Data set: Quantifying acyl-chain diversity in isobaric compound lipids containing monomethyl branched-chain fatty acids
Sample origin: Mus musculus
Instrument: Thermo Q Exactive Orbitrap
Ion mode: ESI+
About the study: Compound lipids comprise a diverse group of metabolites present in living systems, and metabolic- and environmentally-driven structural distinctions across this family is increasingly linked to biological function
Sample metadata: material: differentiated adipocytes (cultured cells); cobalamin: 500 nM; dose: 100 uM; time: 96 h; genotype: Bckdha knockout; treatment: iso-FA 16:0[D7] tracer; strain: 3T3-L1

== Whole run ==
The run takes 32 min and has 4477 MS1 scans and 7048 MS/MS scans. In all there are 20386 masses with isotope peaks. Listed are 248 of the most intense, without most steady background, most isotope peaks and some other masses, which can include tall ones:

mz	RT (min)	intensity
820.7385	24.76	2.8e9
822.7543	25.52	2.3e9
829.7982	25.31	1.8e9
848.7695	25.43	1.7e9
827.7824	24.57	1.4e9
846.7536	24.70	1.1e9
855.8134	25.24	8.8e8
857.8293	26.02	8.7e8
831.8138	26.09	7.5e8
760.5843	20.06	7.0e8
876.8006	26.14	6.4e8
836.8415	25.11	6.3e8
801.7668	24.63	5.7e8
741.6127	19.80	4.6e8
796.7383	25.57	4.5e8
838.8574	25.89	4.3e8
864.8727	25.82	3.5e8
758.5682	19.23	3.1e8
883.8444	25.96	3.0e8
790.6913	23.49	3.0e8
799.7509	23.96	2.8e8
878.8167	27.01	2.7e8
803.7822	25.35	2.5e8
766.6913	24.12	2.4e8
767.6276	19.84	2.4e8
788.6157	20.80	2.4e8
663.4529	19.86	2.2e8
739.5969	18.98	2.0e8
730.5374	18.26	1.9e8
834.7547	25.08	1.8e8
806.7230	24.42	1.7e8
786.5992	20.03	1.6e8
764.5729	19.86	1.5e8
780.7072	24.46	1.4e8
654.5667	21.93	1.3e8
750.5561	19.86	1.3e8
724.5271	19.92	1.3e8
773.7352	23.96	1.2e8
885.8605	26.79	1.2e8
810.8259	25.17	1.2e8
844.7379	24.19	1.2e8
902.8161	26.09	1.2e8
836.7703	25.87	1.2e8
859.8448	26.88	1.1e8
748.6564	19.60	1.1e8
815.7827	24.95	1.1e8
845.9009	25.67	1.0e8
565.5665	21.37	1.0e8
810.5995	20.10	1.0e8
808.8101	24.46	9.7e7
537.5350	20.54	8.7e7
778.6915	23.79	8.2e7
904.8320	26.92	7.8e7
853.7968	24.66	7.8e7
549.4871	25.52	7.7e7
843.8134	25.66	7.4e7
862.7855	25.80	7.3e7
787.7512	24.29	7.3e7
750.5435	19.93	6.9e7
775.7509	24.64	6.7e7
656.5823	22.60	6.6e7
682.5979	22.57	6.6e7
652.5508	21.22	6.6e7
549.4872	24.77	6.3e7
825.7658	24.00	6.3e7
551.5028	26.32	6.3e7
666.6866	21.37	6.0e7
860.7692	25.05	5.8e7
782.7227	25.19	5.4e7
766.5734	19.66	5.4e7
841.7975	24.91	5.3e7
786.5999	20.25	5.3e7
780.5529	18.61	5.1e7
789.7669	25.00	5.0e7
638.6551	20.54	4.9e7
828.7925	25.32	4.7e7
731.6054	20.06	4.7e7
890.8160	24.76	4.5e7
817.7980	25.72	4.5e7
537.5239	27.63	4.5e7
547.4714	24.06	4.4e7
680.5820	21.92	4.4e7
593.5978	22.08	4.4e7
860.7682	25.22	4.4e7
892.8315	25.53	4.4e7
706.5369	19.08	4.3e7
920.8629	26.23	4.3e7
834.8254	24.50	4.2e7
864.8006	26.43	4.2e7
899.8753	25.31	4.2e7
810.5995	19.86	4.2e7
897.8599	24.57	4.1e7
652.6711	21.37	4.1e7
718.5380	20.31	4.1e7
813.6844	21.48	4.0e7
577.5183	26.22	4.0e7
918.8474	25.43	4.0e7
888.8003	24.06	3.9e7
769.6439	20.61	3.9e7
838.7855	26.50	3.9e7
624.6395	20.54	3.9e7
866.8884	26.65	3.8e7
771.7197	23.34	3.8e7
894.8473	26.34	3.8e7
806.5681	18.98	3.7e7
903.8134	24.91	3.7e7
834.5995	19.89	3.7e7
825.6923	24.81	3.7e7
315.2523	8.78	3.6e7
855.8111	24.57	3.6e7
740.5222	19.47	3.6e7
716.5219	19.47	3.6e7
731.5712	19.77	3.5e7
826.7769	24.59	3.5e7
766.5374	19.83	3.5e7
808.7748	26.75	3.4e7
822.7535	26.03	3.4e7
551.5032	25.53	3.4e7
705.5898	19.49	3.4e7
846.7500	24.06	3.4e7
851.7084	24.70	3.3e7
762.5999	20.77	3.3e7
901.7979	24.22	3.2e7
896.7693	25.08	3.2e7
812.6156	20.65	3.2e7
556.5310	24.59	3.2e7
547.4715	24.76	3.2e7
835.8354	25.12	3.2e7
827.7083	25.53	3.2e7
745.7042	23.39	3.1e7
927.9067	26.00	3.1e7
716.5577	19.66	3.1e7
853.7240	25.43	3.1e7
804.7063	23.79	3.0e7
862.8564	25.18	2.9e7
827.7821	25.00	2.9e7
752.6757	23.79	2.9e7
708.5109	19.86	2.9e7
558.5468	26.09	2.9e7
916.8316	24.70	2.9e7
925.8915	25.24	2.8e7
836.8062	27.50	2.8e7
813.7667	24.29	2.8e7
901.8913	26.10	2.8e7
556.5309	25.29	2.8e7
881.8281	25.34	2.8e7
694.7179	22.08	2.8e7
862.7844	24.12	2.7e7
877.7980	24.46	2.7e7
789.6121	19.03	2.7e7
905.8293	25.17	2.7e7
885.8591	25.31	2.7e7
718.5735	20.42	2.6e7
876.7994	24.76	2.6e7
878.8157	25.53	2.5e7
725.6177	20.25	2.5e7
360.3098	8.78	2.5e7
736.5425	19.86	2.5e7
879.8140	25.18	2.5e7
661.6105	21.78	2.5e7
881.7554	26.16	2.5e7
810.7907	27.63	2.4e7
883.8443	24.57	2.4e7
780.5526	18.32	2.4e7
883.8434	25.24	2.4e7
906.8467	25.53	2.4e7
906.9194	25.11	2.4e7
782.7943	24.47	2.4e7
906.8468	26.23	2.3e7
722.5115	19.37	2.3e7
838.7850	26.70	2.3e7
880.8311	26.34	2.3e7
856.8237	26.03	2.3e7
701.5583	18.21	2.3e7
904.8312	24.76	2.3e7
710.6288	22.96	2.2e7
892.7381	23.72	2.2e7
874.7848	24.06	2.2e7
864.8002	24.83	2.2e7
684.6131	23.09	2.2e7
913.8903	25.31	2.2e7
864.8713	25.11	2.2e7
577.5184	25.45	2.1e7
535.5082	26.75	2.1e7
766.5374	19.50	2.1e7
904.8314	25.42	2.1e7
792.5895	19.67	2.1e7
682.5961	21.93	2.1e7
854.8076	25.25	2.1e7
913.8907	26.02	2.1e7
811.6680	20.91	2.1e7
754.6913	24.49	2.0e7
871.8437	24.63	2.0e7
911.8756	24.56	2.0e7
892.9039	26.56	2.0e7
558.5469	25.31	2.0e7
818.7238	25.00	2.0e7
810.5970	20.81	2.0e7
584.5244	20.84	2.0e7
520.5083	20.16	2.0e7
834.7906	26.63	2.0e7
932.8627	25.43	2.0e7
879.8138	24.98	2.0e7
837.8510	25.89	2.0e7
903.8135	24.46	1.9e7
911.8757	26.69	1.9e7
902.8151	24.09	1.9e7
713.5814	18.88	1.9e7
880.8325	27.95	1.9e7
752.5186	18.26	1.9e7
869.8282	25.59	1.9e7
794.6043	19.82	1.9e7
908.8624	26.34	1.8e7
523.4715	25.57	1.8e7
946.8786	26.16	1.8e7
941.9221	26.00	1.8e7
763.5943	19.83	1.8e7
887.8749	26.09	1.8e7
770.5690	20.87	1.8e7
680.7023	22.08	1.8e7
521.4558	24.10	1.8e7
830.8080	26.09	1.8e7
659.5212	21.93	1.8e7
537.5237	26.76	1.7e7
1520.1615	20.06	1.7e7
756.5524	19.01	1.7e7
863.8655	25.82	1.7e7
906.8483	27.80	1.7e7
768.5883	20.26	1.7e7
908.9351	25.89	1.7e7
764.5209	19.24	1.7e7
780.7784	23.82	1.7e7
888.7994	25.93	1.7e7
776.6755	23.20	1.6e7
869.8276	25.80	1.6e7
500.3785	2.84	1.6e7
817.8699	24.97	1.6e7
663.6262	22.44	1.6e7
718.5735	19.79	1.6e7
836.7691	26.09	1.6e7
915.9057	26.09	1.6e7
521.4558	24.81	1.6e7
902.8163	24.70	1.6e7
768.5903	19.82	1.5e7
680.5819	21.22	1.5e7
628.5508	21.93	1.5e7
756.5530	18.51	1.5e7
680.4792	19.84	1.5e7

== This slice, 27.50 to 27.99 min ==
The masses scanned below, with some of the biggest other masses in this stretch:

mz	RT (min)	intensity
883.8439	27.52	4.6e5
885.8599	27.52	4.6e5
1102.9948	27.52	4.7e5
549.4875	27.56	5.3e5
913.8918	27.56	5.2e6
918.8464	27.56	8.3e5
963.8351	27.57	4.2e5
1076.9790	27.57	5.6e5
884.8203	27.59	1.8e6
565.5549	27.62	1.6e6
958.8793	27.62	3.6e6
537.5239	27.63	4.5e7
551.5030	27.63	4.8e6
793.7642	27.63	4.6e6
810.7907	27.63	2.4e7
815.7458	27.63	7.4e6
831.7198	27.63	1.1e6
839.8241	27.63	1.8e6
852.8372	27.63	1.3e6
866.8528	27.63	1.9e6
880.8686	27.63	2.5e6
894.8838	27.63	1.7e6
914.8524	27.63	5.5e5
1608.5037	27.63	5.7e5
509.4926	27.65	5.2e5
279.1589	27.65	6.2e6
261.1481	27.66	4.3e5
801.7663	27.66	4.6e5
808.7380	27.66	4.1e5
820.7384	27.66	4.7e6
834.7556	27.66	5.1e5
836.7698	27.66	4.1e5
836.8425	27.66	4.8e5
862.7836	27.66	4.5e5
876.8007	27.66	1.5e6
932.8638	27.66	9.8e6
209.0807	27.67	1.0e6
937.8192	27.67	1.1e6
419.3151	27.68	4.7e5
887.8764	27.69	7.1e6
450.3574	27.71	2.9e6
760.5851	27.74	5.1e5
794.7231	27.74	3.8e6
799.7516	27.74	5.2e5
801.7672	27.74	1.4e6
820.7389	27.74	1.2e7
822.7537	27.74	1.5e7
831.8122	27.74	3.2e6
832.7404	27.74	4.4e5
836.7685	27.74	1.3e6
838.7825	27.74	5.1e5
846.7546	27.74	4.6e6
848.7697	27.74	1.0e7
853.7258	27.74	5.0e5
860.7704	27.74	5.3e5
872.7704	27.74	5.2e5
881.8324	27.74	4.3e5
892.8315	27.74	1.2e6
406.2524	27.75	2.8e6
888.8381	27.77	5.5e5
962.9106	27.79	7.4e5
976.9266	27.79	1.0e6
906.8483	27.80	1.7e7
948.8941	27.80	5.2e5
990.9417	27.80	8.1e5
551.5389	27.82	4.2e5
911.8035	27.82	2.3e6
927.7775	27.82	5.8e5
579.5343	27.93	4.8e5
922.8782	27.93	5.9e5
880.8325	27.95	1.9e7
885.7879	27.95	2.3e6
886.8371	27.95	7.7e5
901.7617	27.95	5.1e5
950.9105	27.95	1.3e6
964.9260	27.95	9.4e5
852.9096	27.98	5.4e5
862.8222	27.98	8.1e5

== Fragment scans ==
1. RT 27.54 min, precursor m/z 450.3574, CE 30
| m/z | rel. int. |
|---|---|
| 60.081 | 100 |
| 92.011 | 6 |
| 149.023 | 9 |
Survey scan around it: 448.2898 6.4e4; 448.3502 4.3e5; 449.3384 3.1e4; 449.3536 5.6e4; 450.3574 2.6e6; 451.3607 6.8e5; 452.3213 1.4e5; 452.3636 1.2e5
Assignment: Ion formula C27H48NO4+; adduct and structure open.
Assigned peaks: 149.023 = C8H5O3+; 60.081 = C3H10N+

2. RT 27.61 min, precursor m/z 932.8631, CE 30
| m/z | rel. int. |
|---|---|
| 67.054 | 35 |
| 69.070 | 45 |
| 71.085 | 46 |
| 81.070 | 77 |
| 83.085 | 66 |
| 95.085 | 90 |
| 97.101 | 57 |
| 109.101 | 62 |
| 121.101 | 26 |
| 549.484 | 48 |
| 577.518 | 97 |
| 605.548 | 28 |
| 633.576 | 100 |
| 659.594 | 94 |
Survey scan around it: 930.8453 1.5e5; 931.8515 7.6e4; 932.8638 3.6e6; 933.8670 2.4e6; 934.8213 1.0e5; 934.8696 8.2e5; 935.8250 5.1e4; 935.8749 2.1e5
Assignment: Ion formula C59H114NO6+; adduct and structure open.
Assigned peaks: 659.594 = C43H79O4+; 605.548 = C39H73O4+; 577.518 = C37H69O4+; 549.484 = C35H65O4+; 121.101 = C9H13+; 109.101 = C8H13+; 97.101 = C7H13+; 95.085 = C7H11+; 83.085 = C6H11+; 81.070 = C6H9+; 71.085 = C5H11+; 69.070 = C5H9+; 67.054 = C5H7+

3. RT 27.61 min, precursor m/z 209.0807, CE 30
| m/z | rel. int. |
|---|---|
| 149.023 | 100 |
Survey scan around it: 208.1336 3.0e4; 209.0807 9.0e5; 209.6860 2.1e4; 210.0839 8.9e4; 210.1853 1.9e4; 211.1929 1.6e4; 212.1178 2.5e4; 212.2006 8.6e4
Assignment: Ion C11H13O4+, likely [M+H]+ of C11H12O4; structure open. Class: Benzene and substituted derivatives.
Possible structures for C11H12O4 [M+H]+ (probability): 27% 2-propoxycarbonylbenzoic acid, CCCOC(=O)c1ccccc1C(=O)O; 73% none of these
Assigned peaks: 149.023 = C8H5O3+ loss of C3H8O

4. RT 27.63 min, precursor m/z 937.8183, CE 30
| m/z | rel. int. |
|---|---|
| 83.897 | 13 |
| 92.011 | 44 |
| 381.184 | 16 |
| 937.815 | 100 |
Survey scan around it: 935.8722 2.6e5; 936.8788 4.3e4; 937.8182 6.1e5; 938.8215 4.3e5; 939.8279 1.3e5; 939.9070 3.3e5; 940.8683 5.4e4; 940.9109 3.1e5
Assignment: Tentative composition C59H110NaO6+.

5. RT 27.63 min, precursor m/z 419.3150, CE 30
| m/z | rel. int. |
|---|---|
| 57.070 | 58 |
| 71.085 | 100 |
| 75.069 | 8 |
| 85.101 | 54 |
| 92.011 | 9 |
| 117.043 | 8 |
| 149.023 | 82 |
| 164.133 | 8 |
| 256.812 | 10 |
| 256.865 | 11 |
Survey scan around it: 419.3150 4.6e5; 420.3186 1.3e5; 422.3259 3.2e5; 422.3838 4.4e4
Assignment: Ion C26H43O4+, likely [M+H]+ of C26H42O4; structure open.
Assigned peaks: 149.023 = C8H5O3+; 85.101 = C6H13+; 71.085 = C5H11+; 57.070 = C4H9+

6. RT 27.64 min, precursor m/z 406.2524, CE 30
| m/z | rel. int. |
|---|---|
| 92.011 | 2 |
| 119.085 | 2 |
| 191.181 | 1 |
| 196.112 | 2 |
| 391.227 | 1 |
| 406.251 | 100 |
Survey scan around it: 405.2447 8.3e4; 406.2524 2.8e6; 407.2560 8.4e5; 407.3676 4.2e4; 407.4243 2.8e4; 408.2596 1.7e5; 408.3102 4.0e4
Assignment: [M+H]+ of C30H31N; best candidate, uncertain: diAMS, CC(C)(c1ccccc1)c1ccc(Nc2ccc(C(C)(C)c3ccccc3)cc2)cc1.
Possible structures for C30H31N [M+H]+ (probability): 67% diAMS, CC(C)(c1ccccc1)c1ccc(Nc2ccc(C(C)(C)c3ccccc3)cc2)cc1; 33% none of these
Assigned peaks: 406.251 = C30H32N+ (precursor); 196.112 = C14H14N+; 119.085 = C9H11+

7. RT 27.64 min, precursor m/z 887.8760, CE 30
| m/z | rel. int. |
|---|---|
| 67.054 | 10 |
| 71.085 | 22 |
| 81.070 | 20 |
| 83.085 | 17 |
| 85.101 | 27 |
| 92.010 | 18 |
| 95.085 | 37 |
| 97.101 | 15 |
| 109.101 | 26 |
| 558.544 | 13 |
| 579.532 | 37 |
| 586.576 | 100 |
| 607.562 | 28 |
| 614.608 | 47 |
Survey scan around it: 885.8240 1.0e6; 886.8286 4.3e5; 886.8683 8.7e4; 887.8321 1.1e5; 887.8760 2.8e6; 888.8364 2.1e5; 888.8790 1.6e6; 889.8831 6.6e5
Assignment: Low-mass fragments fit 109.101 C8H13+, 97.101 C7H13+, 95.085 C7H11+, 85.101 C6H13+, 83.085 C6H11+, 81.070 C6H9+, 71.085 C5H11+, 67.054 C5H7+.

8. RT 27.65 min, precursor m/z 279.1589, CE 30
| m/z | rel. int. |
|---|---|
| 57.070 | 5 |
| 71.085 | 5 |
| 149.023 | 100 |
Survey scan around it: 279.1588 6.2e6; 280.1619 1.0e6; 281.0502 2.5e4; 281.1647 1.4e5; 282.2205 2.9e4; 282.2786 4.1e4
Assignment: [M+H]+ of C16H22O4; best candidate, uncertain: MEHP, CCCCC(CC)COC(=O)c1ccccc1C(=O)O.
Possible structures for C16H22O4 [M+H]+ (probability): 67% MEHP, CCCCC(CC)COC(=O)c1ccccc1C(=O)O; 4% Octyl hydrogen phthalate, CCCCCCCCOC(=O)c1ccccc1C(=O)O; 29% none of these
Assigned peaks: 149.023 = C8H5O3+; 71.085 = C5H11+; 57.070 = C4H9+

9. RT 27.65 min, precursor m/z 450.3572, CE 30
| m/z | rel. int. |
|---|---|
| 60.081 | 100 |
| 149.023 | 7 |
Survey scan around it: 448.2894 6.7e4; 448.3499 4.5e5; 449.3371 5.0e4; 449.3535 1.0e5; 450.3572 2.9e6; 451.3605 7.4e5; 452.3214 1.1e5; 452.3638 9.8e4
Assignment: Ion formula C27H48NO4+; adduct and structure open.
Assigned peaks: 149.023 = C8H5O3+; 60.081 = C3H10N+

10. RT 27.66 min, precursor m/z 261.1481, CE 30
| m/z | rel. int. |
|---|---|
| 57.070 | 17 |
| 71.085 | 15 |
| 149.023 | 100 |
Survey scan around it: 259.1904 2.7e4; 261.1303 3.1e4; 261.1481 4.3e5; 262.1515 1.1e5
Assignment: Ion formula C16H21O3+; adduct and structure open. Class: Benzene and substituted derivatives.
Assigned peaks: 149.023 = C8H5O3+; 71.085 = C5H11+; 57.070 = C4H9+

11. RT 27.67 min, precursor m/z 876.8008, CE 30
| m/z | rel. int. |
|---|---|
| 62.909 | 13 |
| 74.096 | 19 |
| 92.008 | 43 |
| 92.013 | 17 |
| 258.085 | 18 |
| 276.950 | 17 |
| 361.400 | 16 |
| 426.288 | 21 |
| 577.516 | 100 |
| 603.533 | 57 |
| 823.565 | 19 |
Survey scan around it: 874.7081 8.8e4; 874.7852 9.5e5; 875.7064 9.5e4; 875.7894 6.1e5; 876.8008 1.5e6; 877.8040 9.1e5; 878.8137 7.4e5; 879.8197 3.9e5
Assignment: Ion formula C55H106NO6+; adduct and structure open.
Assigned peaks: 603.533 = C39H71O4+; 577.516 = C37H69O4+

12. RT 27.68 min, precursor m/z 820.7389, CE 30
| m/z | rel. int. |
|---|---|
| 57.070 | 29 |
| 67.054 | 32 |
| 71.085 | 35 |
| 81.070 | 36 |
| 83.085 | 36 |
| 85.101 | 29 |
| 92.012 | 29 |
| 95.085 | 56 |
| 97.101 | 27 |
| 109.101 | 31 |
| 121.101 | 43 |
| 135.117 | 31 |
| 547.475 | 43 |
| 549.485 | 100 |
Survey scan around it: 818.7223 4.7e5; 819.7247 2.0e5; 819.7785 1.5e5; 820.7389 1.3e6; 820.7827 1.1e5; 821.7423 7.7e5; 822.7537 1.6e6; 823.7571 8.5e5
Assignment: Ion formula C51H98NO6+; adduct and structure open. Class: Glycerolipids.
Assigned peaks: 549.485 = C35H65O4+; 135.117 = C10H15+; 121.101 = C9H13+; 109.101 = C8H13+; 97.101 = C7H13+; 95.085 = C7H11+; 85.101 = C6H13+; 83.085 = C6H11+; 81.070 = C6H9+; 71.085 = C5H11+; 67.054 = C5H7+; 57.070 = C4H9+

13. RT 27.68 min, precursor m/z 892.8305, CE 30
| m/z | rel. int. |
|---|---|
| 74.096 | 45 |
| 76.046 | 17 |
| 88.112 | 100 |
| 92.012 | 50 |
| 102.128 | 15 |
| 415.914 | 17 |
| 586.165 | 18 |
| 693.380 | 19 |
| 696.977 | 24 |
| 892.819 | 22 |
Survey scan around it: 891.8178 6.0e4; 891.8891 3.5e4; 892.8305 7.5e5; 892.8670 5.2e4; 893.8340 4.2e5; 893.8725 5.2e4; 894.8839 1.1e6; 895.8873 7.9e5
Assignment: Tentative composition C56H110NO6+.

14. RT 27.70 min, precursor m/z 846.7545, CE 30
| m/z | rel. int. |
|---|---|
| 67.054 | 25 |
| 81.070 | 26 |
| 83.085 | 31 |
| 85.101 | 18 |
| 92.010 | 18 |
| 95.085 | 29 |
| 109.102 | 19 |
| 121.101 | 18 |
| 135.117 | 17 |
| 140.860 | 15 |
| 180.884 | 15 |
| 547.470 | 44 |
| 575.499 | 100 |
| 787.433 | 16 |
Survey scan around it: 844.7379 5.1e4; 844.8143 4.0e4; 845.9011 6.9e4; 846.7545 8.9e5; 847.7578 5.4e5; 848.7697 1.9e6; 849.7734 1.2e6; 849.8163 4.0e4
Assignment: Ion formula C53H100NO6+; adduct and structure open.
Assigned peaks: 547.470 = C35H63O4+; 135.117 = C10H15+; 121.101 = C9H13+; 109.102 = C8H13+; 95.085 = C7H11+; 85.101 = C6H13+; 83.085 = C6H11+; 81.070 = C6H9+; 67.054 = C5H7+

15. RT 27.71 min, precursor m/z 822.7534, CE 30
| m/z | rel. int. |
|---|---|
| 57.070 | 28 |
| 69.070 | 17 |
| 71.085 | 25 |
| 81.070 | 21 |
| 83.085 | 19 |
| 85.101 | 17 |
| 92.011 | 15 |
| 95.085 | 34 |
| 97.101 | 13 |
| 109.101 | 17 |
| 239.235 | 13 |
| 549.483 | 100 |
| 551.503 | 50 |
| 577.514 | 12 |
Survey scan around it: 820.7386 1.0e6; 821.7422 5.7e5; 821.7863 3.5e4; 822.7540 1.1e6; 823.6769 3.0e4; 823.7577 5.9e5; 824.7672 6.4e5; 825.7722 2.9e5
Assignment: Level 3: TG 48:1 | C51H96O6 | [M+NH4]+. Only the total of carbons and double bonds is known.
Assigned peaks: 551.503 = C35H67O4+; 109.101 = C8H13+; 97.101 = C7H13+; 95.085 = C7H11+; 85.101 = C6H13+; 83.085 = C6H11+; 81.070 = C6H9+; 71.085 = C5H11+; 69.070 = C5H9+; 57.070 = C4H9+

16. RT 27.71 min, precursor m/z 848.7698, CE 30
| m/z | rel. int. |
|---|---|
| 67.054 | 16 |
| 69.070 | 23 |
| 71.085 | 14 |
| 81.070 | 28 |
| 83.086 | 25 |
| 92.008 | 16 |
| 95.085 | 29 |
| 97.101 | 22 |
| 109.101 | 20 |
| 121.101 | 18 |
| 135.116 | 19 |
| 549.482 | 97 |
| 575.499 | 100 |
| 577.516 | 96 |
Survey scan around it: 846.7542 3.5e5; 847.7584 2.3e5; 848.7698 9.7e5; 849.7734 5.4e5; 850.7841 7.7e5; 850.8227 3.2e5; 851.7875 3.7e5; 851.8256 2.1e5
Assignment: Ion formula C53H102NO6+; adduct and structure open.
Assigned peaks: 577.516 = C37H69O4+; 135.116 = C10H15+; 121.101 = C9H13+; 109.101 = C8H13+; 97.101 = C7H13+; 95.085 = C7H11+; 83.086 = C6H11+; 81.070 = C6H9+; 71.085 = C5H11+; 69.070 = C5H9+; 67.054 = C5H7+

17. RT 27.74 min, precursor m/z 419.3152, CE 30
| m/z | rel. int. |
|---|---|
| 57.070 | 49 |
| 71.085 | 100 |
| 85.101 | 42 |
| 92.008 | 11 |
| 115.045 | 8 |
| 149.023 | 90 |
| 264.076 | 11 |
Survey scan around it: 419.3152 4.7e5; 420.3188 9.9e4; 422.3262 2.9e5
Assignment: Ion C26H43O4+, likely [M+H]+ of C26H42O4; structure open.
Assigned peaks: 149.023 = C8H5O3+; 85.101 = C6H13+; 71.085 = C5H11+; 57.070 = C4H9+

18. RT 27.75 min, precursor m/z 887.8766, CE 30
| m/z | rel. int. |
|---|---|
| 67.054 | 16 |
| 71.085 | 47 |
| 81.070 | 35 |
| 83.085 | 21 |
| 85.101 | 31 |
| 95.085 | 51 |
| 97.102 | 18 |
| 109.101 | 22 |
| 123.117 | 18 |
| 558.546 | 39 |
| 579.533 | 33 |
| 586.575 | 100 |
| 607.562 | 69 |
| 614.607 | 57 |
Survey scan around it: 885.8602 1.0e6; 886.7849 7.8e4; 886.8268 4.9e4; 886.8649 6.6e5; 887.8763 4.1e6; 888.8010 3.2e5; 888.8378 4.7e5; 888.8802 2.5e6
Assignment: Low-mass fragments fit 123.117 C9H15+, 109.101 C8H13+, 97.102 C7H13+, 95.085 C7H11+, 85.101 C6H13+, 83.085 C6H11+, 81.070 C6H9+, 71.085 C5H11+, 67.054 C5H7+.

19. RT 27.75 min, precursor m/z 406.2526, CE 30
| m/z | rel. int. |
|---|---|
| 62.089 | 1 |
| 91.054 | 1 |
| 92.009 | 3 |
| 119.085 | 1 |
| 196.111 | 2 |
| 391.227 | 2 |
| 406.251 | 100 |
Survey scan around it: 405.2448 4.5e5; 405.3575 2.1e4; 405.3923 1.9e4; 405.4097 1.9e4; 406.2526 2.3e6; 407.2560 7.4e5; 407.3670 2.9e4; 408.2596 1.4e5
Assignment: [M+H]+ of C30H31N; best candidate, uncertain: diAMS, CC(C)(c1ccccc1)c1ccc(Nc2ccc(C(C)(C)c3ccccc3)cc2)cc1. Class: Benzene and substituted derivatives.
Possible structures for C30H31N [M+H]+ (probability): 68% diAMS, CC(C)(c1ccccc1)c1ccc(Nc2ccc(C(C)(C)c3ccccc3)cc2)cc1; 32% none of these
Assigned peaks: 406.251 = C30H32N+ (precursor); 196.111 = C14H14N+; 119.085 = C9H11+; 91.054 = C7H7+

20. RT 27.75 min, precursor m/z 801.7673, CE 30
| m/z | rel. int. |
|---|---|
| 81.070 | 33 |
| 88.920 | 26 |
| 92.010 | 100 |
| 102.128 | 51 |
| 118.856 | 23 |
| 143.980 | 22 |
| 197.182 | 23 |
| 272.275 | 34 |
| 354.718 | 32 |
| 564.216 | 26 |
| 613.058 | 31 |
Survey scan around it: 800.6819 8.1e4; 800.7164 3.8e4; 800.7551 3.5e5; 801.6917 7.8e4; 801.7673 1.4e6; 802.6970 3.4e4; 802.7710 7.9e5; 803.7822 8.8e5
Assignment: Tentative composition C53H101O4+. This ion alone may not settle the call. Some main peaks are unassigned, so the spectrum may be mixed.

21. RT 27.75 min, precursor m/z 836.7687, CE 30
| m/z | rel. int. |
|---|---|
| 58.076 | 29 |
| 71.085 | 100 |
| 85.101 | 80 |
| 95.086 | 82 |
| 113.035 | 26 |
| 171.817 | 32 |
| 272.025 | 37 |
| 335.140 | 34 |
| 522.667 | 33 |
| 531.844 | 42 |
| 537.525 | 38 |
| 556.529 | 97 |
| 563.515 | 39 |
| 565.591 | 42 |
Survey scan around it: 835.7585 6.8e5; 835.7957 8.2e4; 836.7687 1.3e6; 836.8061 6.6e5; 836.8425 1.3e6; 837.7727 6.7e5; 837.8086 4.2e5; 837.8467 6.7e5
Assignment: Ion formula C52H102NO6+; adduct and structure open.
Assigned peaks: 565.591 = C38H77O2+; 556.529 = C34H70NO4+; 537.525 = C35H69O3+; 95.086 = C7H11+; 85.101 = C6H13+; 71.085 = C5H11+

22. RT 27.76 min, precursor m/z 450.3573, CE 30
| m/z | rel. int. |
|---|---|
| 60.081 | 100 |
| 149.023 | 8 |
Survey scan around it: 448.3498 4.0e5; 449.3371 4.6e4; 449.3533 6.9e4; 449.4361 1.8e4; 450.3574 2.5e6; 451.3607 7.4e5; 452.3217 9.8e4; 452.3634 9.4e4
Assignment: Ion formula C27H48NO4+; adduct and structure open.
Assigned peaks: 149.023 = C8H5O3+; 60.081 = C3H10N+

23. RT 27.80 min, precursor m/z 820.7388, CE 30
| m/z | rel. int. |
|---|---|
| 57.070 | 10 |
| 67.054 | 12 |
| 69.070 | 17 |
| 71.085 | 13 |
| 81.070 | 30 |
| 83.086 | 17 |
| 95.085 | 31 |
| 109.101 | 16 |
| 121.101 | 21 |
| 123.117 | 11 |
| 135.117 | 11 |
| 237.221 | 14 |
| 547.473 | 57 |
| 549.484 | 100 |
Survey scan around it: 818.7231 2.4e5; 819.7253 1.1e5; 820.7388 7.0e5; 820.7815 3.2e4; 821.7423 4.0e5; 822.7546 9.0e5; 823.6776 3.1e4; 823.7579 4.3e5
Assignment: [M+NH4]+ of TG 48:2, C51H94O6 (rule-based lipid annotation).
Assigned peaks: 237.221 = C16H29O+; 135.117 = C10H15+; 123.117 = C9H15+; 121.101 = C9H13+; 109.101 = C8H13+; 95.085 = C7H11+; 83.086 = C6H11+; 81.070 = C6H9+; 71.085 = C5H11+; 69.070 = C5H9+; 67.054 = C5H7+; 57.070 = C4H9+

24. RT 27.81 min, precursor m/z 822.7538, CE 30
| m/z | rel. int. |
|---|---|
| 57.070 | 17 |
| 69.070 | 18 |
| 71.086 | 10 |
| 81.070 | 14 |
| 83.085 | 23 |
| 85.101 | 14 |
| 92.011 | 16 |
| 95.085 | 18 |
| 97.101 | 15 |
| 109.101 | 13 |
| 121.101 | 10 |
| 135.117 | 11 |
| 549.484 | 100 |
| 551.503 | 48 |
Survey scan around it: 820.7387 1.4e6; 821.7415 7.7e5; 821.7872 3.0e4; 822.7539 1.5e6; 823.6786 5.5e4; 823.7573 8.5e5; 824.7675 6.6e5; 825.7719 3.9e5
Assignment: [M+NH4]+ of TG 48:1, C51H96O6 (rule-based lipid annotation).
Assigned peaks: 551.503 = C35H67O4+; 549.484 = C35H65O4+; 135.117 = C10H15+; 121.101 = C9H13+; 109.101 = C8H13+; 97.101 = C7H13+; 95.085 = C7H11+; 85.101 = C6H13+; 83.085 = C6H11+; 81.070 = C6H9+; 71.086 = C5H11+; 69.070 = C5H9+; 57.070 = C4H9+

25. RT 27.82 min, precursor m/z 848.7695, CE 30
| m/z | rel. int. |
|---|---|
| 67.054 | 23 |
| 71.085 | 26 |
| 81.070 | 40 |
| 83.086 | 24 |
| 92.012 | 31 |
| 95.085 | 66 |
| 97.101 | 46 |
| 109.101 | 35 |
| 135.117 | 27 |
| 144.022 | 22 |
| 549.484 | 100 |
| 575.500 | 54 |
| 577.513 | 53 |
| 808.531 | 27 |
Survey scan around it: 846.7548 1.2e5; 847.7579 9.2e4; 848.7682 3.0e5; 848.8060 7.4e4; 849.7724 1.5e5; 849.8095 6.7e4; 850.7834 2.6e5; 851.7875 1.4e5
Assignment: Ion C53H102NO6+, likely [M+NH4]+ of C53H98O6; structure open.
Assigned peaks: 575.500 = C37H67O4+; 549.484 = C35H65O4+; 135.117 = C10H15+; 109.101 = C8H13+; 97.101 = C7H13+; 95.085 = C7H11+; 83.086 = C6H11+; 81.070 = C6H9+; 71.085 = C5H11+; 67.054 = C5H7+

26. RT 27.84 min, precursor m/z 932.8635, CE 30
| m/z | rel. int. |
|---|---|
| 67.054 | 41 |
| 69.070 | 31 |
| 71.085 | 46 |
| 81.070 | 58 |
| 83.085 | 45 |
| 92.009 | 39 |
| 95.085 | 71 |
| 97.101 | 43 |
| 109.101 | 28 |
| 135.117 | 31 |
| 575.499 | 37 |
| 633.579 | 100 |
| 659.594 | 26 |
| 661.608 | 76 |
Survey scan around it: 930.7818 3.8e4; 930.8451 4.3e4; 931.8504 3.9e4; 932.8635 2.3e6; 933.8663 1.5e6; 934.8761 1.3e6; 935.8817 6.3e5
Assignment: Ion formula C59H114NO6+; adduct and structure open.
Assigned peaks: 659.594 = C43H79O4+; 633.579 = C41H77O4+; 135.117 = C10H15+; 109.101 = C8H13+; 97.101 = C7H13+; 95.085 = C7H11+; 83.085 = C6H11+; 81.070 = C6H9+; 71.085 = C5H11+; 69.070 = C5H9+; 67.054 = C5H7+

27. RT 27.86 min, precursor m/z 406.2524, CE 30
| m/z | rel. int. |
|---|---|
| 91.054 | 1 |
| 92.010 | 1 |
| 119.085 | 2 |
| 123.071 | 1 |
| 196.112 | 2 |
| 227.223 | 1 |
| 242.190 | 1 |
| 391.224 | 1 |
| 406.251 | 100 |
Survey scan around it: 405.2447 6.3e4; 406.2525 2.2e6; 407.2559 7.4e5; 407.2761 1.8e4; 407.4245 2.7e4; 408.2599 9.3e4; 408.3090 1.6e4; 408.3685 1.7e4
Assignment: [M+H]+ of C30H31N; best candidate, uncertain: diAMS, CC(C)(c1ccccc1)c1ccc(Nc2ccc(C(C)(C)c3ccccc3)cc2)cc1. Class: Benzene and substituted derivatives.
Possible structures for C30H31N [M+H]+ (probability): 67% diAMS, CC(C)(c1ccccc1)c1ccc(Nc2ccc(C(C)(C)c3ccccc3)cc2)cc1; 33% none of these
Assigned peaks: 406.251 = C30H32N+ (precursor); 242.190 = C17H24N+; 196.112 = C14H14N+; 119.085 = C9H11+; 91.054 = C7H7+

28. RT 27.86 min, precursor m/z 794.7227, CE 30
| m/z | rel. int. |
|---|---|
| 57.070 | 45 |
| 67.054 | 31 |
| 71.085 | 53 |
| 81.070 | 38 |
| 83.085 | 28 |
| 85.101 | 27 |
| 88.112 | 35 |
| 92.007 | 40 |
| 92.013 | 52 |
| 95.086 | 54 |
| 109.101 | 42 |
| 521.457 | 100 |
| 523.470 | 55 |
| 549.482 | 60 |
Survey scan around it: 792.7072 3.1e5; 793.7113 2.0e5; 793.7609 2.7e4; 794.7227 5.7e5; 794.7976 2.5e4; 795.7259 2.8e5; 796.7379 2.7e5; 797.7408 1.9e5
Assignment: Ion formula C49H96NO6+; adduct and structure open.
Assigned peaks: 523.470 = C33H63O4+; 521.457 = C33H61O4+; 109.101 = C8H13+; 95.086 = C7H11+; 85.101 = C6H13+; 83.085 = C6H11+; 81.070 = C6H9+; 71.085 = C5H11+; 67.054 = C5H7+; 57.070 = C4H9+

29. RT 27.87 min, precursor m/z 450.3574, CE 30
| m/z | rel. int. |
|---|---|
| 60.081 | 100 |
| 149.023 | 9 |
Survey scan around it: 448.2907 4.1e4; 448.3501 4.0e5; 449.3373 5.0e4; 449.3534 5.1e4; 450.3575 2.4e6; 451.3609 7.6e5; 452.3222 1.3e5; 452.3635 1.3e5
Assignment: Ion formula C27H48NO4+; adduct and structure open.
Assigned peaks: 149.023 = C8H5O3+; 60.081 = C3H10N+

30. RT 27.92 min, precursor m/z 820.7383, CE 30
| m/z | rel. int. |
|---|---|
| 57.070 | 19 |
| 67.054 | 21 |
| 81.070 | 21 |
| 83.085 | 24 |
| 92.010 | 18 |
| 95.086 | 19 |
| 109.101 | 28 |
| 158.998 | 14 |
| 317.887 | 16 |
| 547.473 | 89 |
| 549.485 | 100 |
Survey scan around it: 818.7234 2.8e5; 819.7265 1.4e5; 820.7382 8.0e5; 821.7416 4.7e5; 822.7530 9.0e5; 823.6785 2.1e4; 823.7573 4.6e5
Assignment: Level 3: TG 48:2 | C51H94O6 | [M+NH4]+.
Assigned peaks: 549.485 = C35H65O4+; 547.473 = C35H63O4+; 109.101 = C8H13+; 95.086 = C7H11+; 83.085 = C6H11+; 81.070 = C6H9+; 67.054 = C5H7+; 57.070 = C4H9+

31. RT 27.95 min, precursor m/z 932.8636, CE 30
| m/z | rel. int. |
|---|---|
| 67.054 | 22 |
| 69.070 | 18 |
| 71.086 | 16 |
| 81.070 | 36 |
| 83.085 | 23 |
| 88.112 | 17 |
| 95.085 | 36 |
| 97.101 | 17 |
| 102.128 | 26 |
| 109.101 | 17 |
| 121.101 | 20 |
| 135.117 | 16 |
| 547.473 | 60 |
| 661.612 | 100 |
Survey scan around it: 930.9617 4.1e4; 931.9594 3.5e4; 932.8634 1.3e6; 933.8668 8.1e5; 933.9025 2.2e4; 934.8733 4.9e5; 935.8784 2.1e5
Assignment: Ion formula C59H114NO6+; adduct and structure open.
Assigned peaks: 661.612 = C43H81O4+; 547.473 = C35H63O4+; 135.117 = C10H15+; 121.101 = C9H13+; 109.101 = C8H13+; 97.101 = C7H13+; 95.085 = C7H11+; 83.085 = C6H11+; 81.070 = C6H9+; 71.086 = C5H11+; 69.070 = C5H9+; 67.054 = C5H7+

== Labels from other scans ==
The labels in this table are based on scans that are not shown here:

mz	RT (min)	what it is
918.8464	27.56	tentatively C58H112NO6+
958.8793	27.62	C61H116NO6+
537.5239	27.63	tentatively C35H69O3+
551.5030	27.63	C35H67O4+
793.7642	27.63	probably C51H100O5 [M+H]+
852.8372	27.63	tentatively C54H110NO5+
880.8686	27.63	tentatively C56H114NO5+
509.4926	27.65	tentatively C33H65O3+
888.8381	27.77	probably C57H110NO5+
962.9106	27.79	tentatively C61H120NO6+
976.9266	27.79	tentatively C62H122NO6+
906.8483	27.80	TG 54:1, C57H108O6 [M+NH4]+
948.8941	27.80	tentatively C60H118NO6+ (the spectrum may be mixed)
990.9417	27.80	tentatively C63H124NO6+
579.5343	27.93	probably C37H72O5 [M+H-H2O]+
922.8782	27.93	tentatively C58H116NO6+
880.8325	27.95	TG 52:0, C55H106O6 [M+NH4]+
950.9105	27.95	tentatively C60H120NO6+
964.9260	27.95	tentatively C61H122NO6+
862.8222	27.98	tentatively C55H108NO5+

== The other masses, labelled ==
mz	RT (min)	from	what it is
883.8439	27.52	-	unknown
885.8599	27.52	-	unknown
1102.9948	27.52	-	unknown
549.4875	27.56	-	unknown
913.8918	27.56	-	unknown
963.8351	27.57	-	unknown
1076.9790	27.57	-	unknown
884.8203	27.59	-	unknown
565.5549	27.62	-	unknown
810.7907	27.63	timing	probably [M+NH4]+ of the molecule that gives 793.7642 (C51H100O5)
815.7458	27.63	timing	probably [M+Na]+ of the molecule that gives 793.7642 (C51H100O5)
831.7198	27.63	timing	probably [M+K]+ of the molecule that gives 793.7642 (C51H100O5)
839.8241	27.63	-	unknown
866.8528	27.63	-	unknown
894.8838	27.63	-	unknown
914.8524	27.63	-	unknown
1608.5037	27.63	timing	probably [2M+Na]+ of the molecule that gives 793.7642 (C51H100O5)
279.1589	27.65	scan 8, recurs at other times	tentatively MEHP, C16H22O4 [M+H]+, usually a lab contaminant (perhaps background, or a peak's tail)
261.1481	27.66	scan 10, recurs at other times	C16H21O3+ (perhaps background, or a peak's tail)
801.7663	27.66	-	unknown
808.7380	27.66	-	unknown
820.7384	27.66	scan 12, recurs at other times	C51H98NO6+ (perhaps background, or a peak's tail)
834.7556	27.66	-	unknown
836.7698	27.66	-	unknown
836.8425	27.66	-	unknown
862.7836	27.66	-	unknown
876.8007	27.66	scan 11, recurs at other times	C55H106NO6+ (perhaps background, or a peak's tail)
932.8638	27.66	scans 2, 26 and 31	C59H114NO6+
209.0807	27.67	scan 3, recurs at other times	probably C11H12O4 [M+H]+ (perhaps background, or a peak's tail)
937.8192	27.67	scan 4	tentatively C59H110NaO6+
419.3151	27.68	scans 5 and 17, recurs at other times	probably C26H42O4 [M+H]+ (perhaps background, or a peak's tail)
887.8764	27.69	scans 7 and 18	unknown
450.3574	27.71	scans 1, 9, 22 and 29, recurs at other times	C27H48NO4+ (perhaps background, or a peak's tail)
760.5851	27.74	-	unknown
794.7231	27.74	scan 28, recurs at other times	C49H96NO6+ (perhaps background, or a peak's tail)
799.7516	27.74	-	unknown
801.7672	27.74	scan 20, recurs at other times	tentatively C53H101O4+ (the spectrum may be mixed) (perhaps background, or a peak's tail)
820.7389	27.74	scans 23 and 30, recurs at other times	TG 48:2, C51H94O6 [M+NH4]+ (perhaps background, or a peak's tail)
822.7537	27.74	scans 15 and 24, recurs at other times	TG 48:1, C51H96O6 [M+NH4]+ (perhaps background, or a peak's tail)
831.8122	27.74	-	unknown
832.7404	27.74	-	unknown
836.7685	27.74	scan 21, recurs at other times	C52H102NO6+ (perhaps background, or a peak's tail)
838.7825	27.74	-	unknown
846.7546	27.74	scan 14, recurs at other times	C53H100NO6+ (perhaps background, or a peak's tail)
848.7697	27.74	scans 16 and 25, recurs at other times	probably C53H98O6 [M+NH4]+ (perhaps background, or a peak's tail)
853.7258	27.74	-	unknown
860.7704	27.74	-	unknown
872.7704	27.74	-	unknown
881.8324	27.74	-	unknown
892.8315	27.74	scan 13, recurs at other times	tentatively C56H110NO6+ (perhaps background, or a peak's tail)
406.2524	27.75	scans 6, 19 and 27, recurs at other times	tentatively diAMS, C30H31N [M+H]+, usually a lab contaminant (perhaps background, or a peak's tail)
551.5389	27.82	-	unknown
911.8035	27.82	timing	probably [M+Na]+ of the molecule that gives 906.8483 (TG 54:1)
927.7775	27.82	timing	probably [M+K]+ of the molecule that gives 906.8483 (TG 54:1)
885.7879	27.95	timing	probably [M+Na]+ of the molecule that gives 880.8325 (TG 52:0)
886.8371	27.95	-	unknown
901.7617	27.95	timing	probably [M+K]+ of the molecule that gives 880.8325 (TG 52:0)
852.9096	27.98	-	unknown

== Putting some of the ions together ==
- At 27.63 min, 5 masses probably come from one molecule, C51H100O5: 793.7642 [M+H]+, 815.7458 [M+Na]+, 810.7907 [M+NH4]+, 831.7198 [M+K]+ and 1608.5037 [2M+Na]+.
- At 27.80 min, 3 masses probably come from one molecule, TG 54:1 (C57H108O6): 906.8483 [M+NH4]+, 911.8035 [M+Na]+ and 927.7775 [M+K]+.
- At 27.95 min, 3 masses probably come from one molecule, TG 52:0 (C55H106O6): 880.8325 [M+NH4]+, 885.7879 [M+Na]+ and 901.7617 [M+K]+.